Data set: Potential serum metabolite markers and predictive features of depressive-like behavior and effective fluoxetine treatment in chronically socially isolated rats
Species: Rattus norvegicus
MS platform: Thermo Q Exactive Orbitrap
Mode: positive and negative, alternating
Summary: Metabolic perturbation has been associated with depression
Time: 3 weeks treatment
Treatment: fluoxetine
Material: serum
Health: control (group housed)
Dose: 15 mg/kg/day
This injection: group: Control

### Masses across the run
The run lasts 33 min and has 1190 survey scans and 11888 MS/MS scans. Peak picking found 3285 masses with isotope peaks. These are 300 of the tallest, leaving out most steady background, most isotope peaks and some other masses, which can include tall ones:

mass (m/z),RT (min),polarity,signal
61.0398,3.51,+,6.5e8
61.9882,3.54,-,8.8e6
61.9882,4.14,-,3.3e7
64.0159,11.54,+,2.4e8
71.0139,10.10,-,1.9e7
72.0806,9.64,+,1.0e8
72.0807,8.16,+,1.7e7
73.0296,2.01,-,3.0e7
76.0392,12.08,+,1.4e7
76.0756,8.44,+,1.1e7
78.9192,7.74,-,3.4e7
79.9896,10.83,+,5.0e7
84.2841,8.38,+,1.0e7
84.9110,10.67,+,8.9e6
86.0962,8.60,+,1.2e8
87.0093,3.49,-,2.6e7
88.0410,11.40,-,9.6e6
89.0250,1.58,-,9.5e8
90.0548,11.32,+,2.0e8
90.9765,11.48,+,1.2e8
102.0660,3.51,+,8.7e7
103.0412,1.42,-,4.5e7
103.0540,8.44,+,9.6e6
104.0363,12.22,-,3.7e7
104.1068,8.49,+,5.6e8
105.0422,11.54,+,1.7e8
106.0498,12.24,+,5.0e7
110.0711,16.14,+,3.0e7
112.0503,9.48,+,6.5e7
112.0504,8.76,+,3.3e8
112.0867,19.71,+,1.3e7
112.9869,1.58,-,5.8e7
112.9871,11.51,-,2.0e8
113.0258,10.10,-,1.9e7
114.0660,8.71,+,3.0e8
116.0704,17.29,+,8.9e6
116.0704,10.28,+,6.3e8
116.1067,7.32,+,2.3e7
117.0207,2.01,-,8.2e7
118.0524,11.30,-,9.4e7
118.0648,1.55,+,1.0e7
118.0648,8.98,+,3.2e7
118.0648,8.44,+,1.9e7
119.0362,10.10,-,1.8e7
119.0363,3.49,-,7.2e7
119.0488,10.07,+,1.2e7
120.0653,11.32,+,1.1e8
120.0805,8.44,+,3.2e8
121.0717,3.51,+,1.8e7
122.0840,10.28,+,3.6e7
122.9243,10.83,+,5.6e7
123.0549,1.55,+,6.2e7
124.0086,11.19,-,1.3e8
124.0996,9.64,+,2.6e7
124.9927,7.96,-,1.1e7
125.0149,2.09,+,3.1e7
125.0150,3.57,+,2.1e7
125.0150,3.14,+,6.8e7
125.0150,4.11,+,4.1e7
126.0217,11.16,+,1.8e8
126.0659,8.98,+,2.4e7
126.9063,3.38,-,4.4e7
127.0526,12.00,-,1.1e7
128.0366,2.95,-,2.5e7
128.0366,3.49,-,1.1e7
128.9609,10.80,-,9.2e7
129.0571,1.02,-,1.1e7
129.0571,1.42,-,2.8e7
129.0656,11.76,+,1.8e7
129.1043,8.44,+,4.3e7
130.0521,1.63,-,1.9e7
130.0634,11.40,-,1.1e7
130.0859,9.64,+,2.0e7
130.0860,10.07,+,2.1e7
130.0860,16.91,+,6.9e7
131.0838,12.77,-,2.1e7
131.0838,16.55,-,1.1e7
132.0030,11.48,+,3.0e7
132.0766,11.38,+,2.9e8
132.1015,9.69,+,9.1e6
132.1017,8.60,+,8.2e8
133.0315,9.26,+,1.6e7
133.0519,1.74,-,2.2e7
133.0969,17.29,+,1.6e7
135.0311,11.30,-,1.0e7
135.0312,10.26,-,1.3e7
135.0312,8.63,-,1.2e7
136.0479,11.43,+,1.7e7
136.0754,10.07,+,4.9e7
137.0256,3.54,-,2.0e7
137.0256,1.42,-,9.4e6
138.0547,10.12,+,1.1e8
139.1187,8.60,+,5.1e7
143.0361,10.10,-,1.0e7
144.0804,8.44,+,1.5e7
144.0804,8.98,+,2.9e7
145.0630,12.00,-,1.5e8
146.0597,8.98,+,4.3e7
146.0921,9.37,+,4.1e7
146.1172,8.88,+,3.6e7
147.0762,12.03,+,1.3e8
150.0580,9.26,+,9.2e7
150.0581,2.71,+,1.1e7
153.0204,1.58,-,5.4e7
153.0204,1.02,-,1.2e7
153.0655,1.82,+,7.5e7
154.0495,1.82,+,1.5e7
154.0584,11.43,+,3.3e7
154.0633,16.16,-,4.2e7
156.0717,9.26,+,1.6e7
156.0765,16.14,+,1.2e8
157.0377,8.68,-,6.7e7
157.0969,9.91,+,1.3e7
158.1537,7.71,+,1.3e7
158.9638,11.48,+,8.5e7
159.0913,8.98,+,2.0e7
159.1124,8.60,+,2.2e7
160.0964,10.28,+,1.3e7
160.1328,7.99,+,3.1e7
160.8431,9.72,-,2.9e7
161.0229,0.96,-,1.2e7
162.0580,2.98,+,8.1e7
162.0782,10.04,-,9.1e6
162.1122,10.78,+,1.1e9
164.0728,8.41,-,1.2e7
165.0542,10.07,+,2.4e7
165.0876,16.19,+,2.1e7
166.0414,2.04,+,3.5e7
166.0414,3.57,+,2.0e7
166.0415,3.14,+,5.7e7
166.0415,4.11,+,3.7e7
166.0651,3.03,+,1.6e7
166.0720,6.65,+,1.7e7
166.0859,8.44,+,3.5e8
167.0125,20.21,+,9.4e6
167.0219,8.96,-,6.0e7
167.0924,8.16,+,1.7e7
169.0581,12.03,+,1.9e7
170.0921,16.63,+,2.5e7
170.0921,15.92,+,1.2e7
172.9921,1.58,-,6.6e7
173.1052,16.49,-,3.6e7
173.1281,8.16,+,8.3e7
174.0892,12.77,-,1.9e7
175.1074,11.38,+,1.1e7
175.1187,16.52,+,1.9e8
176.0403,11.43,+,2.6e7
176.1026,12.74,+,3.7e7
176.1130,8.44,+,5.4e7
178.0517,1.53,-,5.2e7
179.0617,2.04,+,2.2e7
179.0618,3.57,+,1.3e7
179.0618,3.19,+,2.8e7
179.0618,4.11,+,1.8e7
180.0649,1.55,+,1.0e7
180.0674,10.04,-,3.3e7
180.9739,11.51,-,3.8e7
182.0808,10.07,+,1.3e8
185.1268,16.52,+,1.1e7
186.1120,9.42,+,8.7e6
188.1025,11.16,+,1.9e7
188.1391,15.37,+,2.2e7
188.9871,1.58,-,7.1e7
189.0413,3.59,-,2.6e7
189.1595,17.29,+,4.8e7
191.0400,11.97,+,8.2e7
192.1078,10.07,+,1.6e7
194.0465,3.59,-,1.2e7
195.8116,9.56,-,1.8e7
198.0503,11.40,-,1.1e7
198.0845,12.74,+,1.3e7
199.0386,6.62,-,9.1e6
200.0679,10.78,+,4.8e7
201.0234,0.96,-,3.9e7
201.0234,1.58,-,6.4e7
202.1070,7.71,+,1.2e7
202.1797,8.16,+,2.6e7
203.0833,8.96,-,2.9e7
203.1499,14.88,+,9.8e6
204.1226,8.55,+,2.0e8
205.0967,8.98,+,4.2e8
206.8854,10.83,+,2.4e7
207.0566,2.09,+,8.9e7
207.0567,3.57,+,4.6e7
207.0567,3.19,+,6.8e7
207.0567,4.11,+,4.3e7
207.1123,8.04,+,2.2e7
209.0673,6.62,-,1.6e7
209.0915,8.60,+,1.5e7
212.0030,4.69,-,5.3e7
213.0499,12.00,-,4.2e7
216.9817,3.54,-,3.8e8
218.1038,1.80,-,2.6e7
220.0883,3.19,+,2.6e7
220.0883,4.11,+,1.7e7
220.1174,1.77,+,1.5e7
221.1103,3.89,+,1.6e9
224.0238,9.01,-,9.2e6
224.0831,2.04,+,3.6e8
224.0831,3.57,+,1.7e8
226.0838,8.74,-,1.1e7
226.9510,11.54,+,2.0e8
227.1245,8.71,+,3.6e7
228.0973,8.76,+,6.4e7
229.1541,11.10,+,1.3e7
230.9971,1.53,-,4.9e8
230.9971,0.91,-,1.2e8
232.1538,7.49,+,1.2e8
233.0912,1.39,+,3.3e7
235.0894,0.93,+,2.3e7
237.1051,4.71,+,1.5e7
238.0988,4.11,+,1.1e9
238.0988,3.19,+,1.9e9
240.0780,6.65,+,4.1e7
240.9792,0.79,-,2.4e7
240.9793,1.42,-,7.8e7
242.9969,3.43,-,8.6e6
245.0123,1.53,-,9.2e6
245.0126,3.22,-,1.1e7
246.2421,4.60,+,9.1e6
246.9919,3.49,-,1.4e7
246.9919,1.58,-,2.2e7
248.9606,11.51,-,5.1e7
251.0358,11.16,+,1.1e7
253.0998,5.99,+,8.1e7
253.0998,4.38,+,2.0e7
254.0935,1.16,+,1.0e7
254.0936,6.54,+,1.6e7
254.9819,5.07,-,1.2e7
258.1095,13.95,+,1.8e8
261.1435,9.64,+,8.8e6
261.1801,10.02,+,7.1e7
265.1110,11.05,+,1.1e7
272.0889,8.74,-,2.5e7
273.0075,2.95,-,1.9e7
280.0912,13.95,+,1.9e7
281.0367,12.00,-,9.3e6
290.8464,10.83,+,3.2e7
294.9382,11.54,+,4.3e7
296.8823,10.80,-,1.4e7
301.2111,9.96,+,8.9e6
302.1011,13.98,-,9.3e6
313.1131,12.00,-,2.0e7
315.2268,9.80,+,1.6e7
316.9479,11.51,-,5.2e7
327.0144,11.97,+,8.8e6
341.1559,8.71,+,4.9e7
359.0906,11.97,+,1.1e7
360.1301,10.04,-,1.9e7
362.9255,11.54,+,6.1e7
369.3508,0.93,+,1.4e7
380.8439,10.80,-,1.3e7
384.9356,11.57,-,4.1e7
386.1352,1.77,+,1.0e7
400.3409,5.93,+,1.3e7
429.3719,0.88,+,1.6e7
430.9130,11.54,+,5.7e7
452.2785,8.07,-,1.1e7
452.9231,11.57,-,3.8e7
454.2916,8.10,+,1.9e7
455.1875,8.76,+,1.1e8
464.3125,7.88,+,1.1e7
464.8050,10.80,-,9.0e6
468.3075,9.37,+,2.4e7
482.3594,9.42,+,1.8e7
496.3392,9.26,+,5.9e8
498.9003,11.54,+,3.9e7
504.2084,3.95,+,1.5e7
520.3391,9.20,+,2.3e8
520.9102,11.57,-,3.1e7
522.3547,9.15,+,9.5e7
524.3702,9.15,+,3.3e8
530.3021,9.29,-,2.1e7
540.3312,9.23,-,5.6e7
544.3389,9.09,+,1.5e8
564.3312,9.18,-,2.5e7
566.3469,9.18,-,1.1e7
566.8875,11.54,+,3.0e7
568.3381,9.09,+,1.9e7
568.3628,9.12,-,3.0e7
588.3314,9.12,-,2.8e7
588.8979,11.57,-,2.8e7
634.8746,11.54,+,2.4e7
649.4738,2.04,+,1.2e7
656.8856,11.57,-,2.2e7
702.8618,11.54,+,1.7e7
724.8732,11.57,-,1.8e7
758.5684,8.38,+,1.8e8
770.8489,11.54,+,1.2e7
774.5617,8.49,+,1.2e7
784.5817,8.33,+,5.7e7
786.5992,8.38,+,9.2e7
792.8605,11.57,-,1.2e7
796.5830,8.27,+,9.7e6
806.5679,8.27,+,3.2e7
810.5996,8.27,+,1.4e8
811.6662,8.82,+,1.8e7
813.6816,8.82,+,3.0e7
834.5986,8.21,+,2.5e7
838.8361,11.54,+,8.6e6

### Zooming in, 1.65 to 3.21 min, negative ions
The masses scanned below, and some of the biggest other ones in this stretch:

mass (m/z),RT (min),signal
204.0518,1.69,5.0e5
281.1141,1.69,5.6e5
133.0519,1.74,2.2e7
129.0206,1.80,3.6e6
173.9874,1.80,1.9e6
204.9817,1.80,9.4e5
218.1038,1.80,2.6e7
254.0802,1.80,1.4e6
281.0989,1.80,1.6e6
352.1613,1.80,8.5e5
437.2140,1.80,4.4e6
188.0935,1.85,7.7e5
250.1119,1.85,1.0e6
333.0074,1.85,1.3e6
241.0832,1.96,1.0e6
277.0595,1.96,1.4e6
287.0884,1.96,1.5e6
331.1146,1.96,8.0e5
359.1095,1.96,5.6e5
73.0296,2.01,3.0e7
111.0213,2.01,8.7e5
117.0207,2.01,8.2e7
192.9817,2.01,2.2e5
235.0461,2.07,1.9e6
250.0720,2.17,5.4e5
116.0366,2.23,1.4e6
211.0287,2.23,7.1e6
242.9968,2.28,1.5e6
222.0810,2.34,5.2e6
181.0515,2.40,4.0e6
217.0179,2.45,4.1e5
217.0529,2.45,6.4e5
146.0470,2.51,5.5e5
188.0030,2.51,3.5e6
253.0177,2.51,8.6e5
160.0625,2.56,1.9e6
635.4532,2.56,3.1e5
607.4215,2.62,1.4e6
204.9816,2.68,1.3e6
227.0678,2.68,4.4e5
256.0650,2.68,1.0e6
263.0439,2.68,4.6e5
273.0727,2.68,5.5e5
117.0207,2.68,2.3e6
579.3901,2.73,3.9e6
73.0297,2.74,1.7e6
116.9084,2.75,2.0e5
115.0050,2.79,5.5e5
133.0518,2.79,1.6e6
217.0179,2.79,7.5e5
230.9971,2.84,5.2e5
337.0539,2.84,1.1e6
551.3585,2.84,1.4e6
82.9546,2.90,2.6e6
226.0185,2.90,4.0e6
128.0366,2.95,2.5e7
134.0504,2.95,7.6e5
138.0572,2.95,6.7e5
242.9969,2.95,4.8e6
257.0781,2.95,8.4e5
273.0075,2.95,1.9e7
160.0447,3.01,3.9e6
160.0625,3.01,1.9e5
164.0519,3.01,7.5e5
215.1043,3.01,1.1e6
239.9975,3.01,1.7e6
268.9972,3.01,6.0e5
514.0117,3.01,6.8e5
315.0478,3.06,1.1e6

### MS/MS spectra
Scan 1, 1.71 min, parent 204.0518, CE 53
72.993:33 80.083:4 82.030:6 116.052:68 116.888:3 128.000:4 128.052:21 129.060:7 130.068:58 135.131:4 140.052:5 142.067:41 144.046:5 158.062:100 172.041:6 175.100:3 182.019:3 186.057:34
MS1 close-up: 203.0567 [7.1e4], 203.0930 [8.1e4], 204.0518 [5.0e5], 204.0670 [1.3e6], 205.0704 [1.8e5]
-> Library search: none. No formula scored well. The spectrum may be mixed.

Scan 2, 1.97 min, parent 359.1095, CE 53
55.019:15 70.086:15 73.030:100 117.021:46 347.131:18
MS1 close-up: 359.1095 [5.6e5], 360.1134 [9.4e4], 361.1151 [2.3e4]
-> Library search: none. No formula scored well.

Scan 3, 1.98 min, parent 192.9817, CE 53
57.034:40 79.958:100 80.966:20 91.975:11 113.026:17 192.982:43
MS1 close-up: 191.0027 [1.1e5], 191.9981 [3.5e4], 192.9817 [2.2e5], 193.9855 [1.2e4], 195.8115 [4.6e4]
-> Ion formula probably C5H5O6S-.
Assigned peaks:
57.034 C3H5O-
80.966 HO3S-
192.982 C5H5O6S- (precursor)

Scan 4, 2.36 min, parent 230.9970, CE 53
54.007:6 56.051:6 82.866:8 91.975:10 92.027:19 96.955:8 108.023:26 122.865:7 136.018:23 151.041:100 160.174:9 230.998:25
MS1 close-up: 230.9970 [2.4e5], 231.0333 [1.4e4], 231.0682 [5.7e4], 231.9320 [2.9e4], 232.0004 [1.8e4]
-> Likely formula C8H8O6S ([M-H]-, ion C8H7O6S-). A better scan would help confirm this.
Assigned peaks:
92.027 C6H4O-•
108.023 C6H4O2-•
136.018 C7H4O3-•
151.041 C8H7O3- (SO3 lost)
230.998 C8H7O6S- (precursor)

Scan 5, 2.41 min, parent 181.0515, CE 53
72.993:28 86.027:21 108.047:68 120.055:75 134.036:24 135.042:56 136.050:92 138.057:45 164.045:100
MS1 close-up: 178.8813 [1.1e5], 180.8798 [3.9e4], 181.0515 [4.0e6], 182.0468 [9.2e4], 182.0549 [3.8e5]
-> Ion formula probably C9H9O4-. Much of the strong signal is not assigned to this ion.

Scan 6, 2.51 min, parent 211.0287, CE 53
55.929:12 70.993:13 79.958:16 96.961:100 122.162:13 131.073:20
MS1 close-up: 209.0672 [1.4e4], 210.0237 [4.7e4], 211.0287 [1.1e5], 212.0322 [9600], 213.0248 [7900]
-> Reads as inorganic or metal-containing ion.

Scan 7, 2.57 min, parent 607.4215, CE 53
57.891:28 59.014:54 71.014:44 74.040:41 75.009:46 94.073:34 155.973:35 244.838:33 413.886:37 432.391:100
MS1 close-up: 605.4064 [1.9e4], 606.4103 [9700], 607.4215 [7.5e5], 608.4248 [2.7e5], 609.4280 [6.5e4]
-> Ion formula probably C35H59O8-. A better scan would help confirm this. Much of the strong signal is not assigned to this ion.

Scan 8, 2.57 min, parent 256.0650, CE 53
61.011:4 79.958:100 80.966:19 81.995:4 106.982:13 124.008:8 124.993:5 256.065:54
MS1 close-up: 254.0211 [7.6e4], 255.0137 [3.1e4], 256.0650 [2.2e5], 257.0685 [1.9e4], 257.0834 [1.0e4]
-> Reads as calcium adduct ion (CaC13H14NO2-).

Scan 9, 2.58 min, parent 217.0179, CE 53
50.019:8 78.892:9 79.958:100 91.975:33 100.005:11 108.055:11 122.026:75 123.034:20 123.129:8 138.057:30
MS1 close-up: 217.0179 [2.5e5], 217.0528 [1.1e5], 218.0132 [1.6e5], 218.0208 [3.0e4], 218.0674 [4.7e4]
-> Ion formula probably C8H9O5S-. A better scan would help confirm this. Much of the strong signal is not assigned to this ion.

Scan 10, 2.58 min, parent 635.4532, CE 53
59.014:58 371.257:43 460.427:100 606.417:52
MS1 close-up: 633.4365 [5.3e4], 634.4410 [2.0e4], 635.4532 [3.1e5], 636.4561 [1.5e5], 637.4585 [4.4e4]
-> Ion formula probably C37H63O8-. A better scan would help confirm this.

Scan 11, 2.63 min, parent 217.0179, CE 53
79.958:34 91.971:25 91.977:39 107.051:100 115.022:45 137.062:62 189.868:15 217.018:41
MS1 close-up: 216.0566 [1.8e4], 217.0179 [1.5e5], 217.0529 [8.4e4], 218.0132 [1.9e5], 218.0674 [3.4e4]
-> Ion formula probably C8H9O5S-.
Assigned peaks:
107.051 C7H7O-
115.022 C5H7OS-
217.018 C8H9O5S- (precursor)
Chance of each structure for C8H10O5S [M-H]-:
6% Tyrosol 4-sulfate, O=S(=O)(O)Oc1ccc(CCO)cc1
4% [2-(2-hydroxyethyl)phenyl] hydrogen sulfate, O=S(=O)(O)Oc1ccccc1CCO
90% something else

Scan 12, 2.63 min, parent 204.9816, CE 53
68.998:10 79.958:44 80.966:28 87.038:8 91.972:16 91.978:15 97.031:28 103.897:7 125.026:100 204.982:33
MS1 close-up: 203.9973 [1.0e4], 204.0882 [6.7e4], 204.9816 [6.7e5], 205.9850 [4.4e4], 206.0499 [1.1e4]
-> Ion formula probably C6H5O6S-.
Assigned peaks:
68.998 C3HO2-
80.966 HO3S-
97.031 C5H5O2-
125.026 C6H5O3- (SO3 lost)
204.982 C6H5O6S- (precursor)

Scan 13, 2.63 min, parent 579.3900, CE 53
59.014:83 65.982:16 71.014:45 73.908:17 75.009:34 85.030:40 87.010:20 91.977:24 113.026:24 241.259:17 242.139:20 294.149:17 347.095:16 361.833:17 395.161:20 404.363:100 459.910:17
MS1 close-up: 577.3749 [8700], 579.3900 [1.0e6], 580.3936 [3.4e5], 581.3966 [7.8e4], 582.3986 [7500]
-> The ion is C33H55O8-. A better scan would help confirm this.

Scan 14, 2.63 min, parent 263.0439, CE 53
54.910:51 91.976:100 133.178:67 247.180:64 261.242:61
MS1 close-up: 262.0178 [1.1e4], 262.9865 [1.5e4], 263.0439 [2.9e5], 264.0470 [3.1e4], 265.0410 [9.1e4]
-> Ion formula probably C9H12ClN2O5-. This ion alone may not settle the call. Much of the strong signal is not assigned to this ion.

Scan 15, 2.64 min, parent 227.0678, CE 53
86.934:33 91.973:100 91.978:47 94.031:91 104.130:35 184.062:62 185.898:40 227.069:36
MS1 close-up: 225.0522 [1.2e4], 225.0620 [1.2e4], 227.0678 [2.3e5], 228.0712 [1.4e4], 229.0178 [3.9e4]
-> Elutes with scan 14, and together they fit one molecule, C9H12N2O5, as [M+Cl]- there and [M-H]- here. The ion is then C9H11N2O5-.

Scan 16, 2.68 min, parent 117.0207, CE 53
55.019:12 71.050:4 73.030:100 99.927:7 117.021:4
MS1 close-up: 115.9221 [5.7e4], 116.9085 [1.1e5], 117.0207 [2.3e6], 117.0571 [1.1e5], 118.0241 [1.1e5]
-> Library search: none. No formula scored well.

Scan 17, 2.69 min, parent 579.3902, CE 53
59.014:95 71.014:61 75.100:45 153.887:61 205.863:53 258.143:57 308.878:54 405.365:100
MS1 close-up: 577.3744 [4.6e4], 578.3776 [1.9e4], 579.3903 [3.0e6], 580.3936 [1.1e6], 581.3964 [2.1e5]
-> The ion is C33H55O8-. A better scan would help confirm this. Much of the strong signal is not assigned to this ion.

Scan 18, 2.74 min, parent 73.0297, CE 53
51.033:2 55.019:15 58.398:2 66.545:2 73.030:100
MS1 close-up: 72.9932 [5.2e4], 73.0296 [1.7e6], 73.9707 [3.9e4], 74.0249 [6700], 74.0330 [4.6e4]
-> Ion formula probably C3H5O2-. A better scan would help confirm this.
Assigned peaks:
55.019 C3H3O- (H2O lost)
73.030 C3H5O2- (precursor)
Chance of each structure for C3H6O2 [M-H]-:
13% propionate, CCC(=O)O
5% Hydroxyacetone, CC(=O)CO
82% something else

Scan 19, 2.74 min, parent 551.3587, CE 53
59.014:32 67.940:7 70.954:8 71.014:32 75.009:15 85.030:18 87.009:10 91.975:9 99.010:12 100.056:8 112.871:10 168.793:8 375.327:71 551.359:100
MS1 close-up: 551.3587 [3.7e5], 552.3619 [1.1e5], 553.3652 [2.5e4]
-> The ion is C31H51O8-.
Assigned peaks:
59.014 C2H3O2-
71.014 C3H3O2-
75.009 C2H3O3-
85.030 C4H5O2-
87.009 C3H3O3-
99.010 C4H3O3-
551.359 C31H51O8- (precursor)

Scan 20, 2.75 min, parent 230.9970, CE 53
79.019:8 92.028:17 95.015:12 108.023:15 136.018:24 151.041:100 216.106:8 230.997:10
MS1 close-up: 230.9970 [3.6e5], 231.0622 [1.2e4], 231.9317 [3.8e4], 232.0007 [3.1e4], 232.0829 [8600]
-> Ion formula probably C8H7O6S-.
Assigned peaks:
79.019 C5H3O-
92.028 C6H4O-•
95.015 C5H3O2-
136.018 C7H4O3-•
151.041 C8H7O3- (SO3 lost)
230.997 C8H7O6S- (precursor)
Chance of each structure for C8H8O6S [M-H]-:
22% methyl-4-hydroxybenzoate O-sulfate, COC(=O)c1ccc(OS(=O)(=O)O)cc1
4% Vanillin-4-sulfate, COc1cc(C=O)ccc1OS(=O)(=O)O
74% something else

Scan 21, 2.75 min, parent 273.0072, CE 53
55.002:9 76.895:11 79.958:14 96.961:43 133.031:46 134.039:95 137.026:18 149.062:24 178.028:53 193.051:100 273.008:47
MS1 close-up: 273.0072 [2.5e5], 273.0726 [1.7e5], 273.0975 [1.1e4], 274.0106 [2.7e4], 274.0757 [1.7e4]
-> Tentatively ferulic acid 4-sulfate, COc1cc(C=CC(=O)O)ccc1OS(=O)(=O)O (C10H10O7S, [M-H]-).
Assigned peaks:
96.961 HO4S-
137.026 C7H5O3-
149.062 C9H9O2-
178.028 C9H6O4-•
193.051 C10H9O4- (SO3 lost)
273.008 C10H9O7S- (precursor)
Chance of each structure for C10H10O7S [M-H]-:
56% ferulic acid 4-sulfate, COc1cc(C=CC(=O)O)ccc1OS(=O)(=O)O
9% Isoferulic acid 3-sulfate, COc1ccc(C=CC(=O)O)cc1OS(=O)(=O)O
35% something else

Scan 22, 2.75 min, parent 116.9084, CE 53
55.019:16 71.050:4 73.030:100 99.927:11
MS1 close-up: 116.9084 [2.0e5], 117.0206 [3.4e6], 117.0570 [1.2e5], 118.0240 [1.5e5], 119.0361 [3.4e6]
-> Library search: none. No formula scored well. The spectrum may be mixed.

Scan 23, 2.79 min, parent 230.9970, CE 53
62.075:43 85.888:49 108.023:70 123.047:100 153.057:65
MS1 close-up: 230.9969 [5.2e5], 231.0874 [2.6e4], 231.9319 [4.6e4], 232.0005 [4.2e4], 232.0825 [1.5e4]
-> Ion formula probably C8H7O6S-. A better scan would help confirm this. Much of the strong signal is not assigned to this ion.

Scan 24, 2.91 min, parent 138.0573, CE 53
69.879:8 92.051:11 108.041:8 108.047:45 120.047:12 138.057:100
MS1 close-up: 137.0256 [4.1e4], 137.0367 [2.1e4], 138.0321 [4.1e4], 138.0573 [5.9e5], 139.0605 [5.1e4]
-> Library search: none. Formula candidates: C4H9FNO3-, score 1.00. If C4H9FNO3-: fragments: 120.047 C4H7FNO2-, 108.047 C3H7FNO2-, 92.051 C3H7FNO-. Mass differences fit H2O to 120.047, CH2O to 108.047.

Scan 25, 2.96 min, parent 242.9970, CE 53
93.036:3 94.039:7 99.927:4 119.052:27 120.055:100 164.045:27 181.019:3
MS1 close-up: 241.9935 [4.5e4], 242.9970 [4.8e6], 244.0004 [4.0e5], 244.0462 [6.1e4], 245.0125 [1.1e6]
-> The ion is C9H7O6S-. A better scan would help confirm this. Much of the strong signal is not assigned to this ion.

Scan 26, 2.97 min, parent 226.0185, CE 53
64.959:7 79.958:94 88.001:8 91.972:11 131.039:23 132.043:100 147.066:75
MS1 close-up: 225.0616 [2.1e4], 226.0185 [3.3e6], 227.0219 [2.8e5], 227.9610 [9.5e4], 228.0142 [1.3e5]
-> Ion formula probably C9H8NO4S-.

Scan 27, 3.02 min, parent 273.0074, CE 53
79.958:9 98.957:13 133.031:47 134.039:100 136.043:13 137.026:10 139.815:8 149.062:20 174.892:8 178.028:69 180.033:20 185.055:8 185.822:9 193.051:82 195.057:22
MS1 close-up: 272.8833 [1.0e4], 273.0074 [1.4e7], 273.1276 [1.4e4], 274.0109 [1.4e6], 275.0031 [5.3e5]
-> The ion is C10H9O7S-. A better scan would help confirm this.

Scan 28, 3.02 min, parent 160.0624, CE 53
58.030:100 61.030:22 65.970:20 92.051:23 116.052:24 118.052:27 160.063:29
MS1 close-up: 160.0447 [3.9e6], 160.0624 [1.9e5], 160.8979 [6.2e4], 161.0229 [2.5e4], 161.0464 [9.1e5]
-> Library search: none. No formula scored well. The spectrum may be mixed.

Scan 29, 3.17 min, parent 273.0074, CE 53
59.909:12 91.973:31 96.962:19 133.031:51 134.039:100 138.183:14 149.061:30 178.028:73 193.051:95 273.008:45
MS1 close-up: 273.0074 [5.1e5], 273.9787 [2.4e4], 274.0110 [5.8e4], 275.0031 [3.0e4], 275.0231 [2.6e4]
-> The ion is C10H9O7S-. Class: Cinnamic acids and derivatives.
Assigned peaks:
133.031 C8H5O2-
149.061 C9H9O2-
178.028 C9H6O4-•
193.051 C10H9O4- (SO3 lost)
273.008 C10H9O7S- (precursor)

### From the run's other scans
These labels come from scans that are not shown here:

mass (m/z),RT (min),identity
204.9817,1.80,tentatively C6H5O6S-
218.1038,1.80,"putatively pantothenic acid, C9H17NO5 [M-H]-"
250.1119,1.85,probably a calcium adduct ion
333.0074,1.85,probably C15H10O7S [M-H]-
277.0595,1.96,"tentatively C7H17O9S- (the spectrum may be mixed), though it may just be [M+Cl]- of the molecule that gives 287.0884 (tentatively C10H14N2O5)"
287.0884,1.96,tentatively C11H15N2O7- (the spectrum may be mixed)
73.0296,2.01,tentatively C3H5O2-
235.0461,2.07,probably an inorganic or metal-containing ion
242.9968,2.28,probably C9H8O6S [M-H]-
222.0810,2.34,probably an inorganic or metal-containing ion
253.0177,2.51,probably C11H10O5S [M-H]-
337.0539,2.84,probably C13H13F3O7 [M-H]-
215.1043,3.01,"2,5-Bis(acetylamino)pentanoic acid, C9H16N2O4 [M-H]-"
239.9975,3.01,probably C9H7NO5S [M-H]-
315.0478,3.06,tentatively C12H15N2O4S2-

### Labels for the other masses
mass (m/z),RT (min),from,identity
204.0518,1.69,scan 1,unassigned
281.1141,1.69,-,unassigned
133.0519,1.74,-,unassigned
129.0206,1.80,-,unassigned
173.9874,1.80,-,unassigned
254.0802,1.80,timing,probably [M+Cl]- of the molecule that gives 218.1038 (putatively pantothenic acid)
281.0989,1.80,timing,probably [M+NO3]- of the molecule that gives 218.1038 (putatively pantothenic acid)
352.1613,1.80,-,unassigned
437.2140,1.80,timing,probably [2M-H]- of the molecule that gives 218.1038 (putatively pantothenic acid)
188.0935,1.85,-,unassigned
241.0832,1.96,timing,probably [M-H]- of the molecule that gives 287.0884 (tentatively C10H14N2O5)
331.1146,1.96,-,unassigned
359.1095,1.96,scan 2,unassigned
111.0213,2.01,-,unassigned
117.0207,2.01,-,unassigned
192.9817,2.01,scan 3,tentatively C5H5O6S-
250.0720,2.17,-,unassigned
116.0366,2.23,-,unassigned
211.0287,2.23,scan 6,probably an inorganic or metal-containing ion
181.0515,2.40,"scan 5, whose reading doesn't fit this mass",unassigned
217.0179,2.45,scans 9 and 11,tentatively C8H9O5S- (the spectrum may be mixed)
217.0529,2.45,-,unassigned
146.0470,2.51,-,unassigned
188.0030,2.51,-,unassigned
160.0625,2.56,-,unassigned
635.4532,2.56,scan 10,tentatively C37H63O8-
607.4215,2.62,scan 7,tentatively C35H59O8- (the spectrum may be mixed)
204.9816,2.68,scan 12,tentatively C6H5O6S-
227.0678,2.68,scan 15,probably C9H12N2O5 [M-H]- (the spectrum may be mixed)
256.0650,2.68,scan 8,probably a calcium adduct ion
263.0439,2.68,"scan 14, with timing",probably [M+Cl]- of the molecule that gives 227.0678 (C9H12N2O5)
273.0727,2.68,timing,probably [M+HCOO]- of the molecule that gives 227.0678 (C9H12N2O5)
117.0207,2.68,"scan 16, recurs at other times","unassigned (perhaps background, or a peak's tail)"
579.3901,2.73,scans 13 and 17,probably C33H55O8-
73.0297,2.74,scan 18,tentatively C3H5O2-
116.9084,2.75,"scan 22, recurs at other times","unassigned (perhaps background, or a peak's tail)"
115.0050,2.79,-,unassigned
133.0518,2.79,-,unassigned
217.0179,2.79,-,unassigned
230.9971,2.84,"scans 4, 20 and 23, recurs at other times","probably C8H8O6S [M-H]- (perhaps background, or a peak's tail)"
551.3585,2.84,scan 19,C31H51O8-
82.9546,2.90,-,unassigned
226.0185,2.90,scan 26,tentatively C9H8NO4S-
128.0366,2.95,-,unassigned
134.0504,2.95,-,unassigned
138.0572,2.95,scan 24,unassigned
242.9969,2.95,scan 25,probably C9H7O6S- (the spectrum may be mixed)
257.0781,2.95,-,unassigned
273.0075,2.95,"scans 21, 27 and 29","tentatively ferulic acid 4-sulfate, C10H10O7S [M-H]-"
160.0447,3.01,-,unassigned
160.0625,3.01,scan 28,unassigned
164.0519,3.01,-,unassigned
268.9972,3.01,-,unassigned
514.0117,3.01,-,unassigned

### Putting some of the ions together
- At 1.80 min, 4 masses probably come from one molecule, putatively pantothenic acid (C9H17NO5): 218.1038 [M-H]-, 254.0802 [M+Cl]-, 281.0989 [M+NO3]- and 437.2140 [2M-H]-.
- At 1.96 min, 2 masses probably come from one molecule, C10H14N2O5: 287.0884 [M+HCOO]- and 241.0832 [M-H]-.
- At 2.68 min, 3 masses probably come from one molecule, C9H12N2O5: 227.0678 [M-H]-, 273.0727 [M+HCOO]- and 263.0439 [M+Cl]-.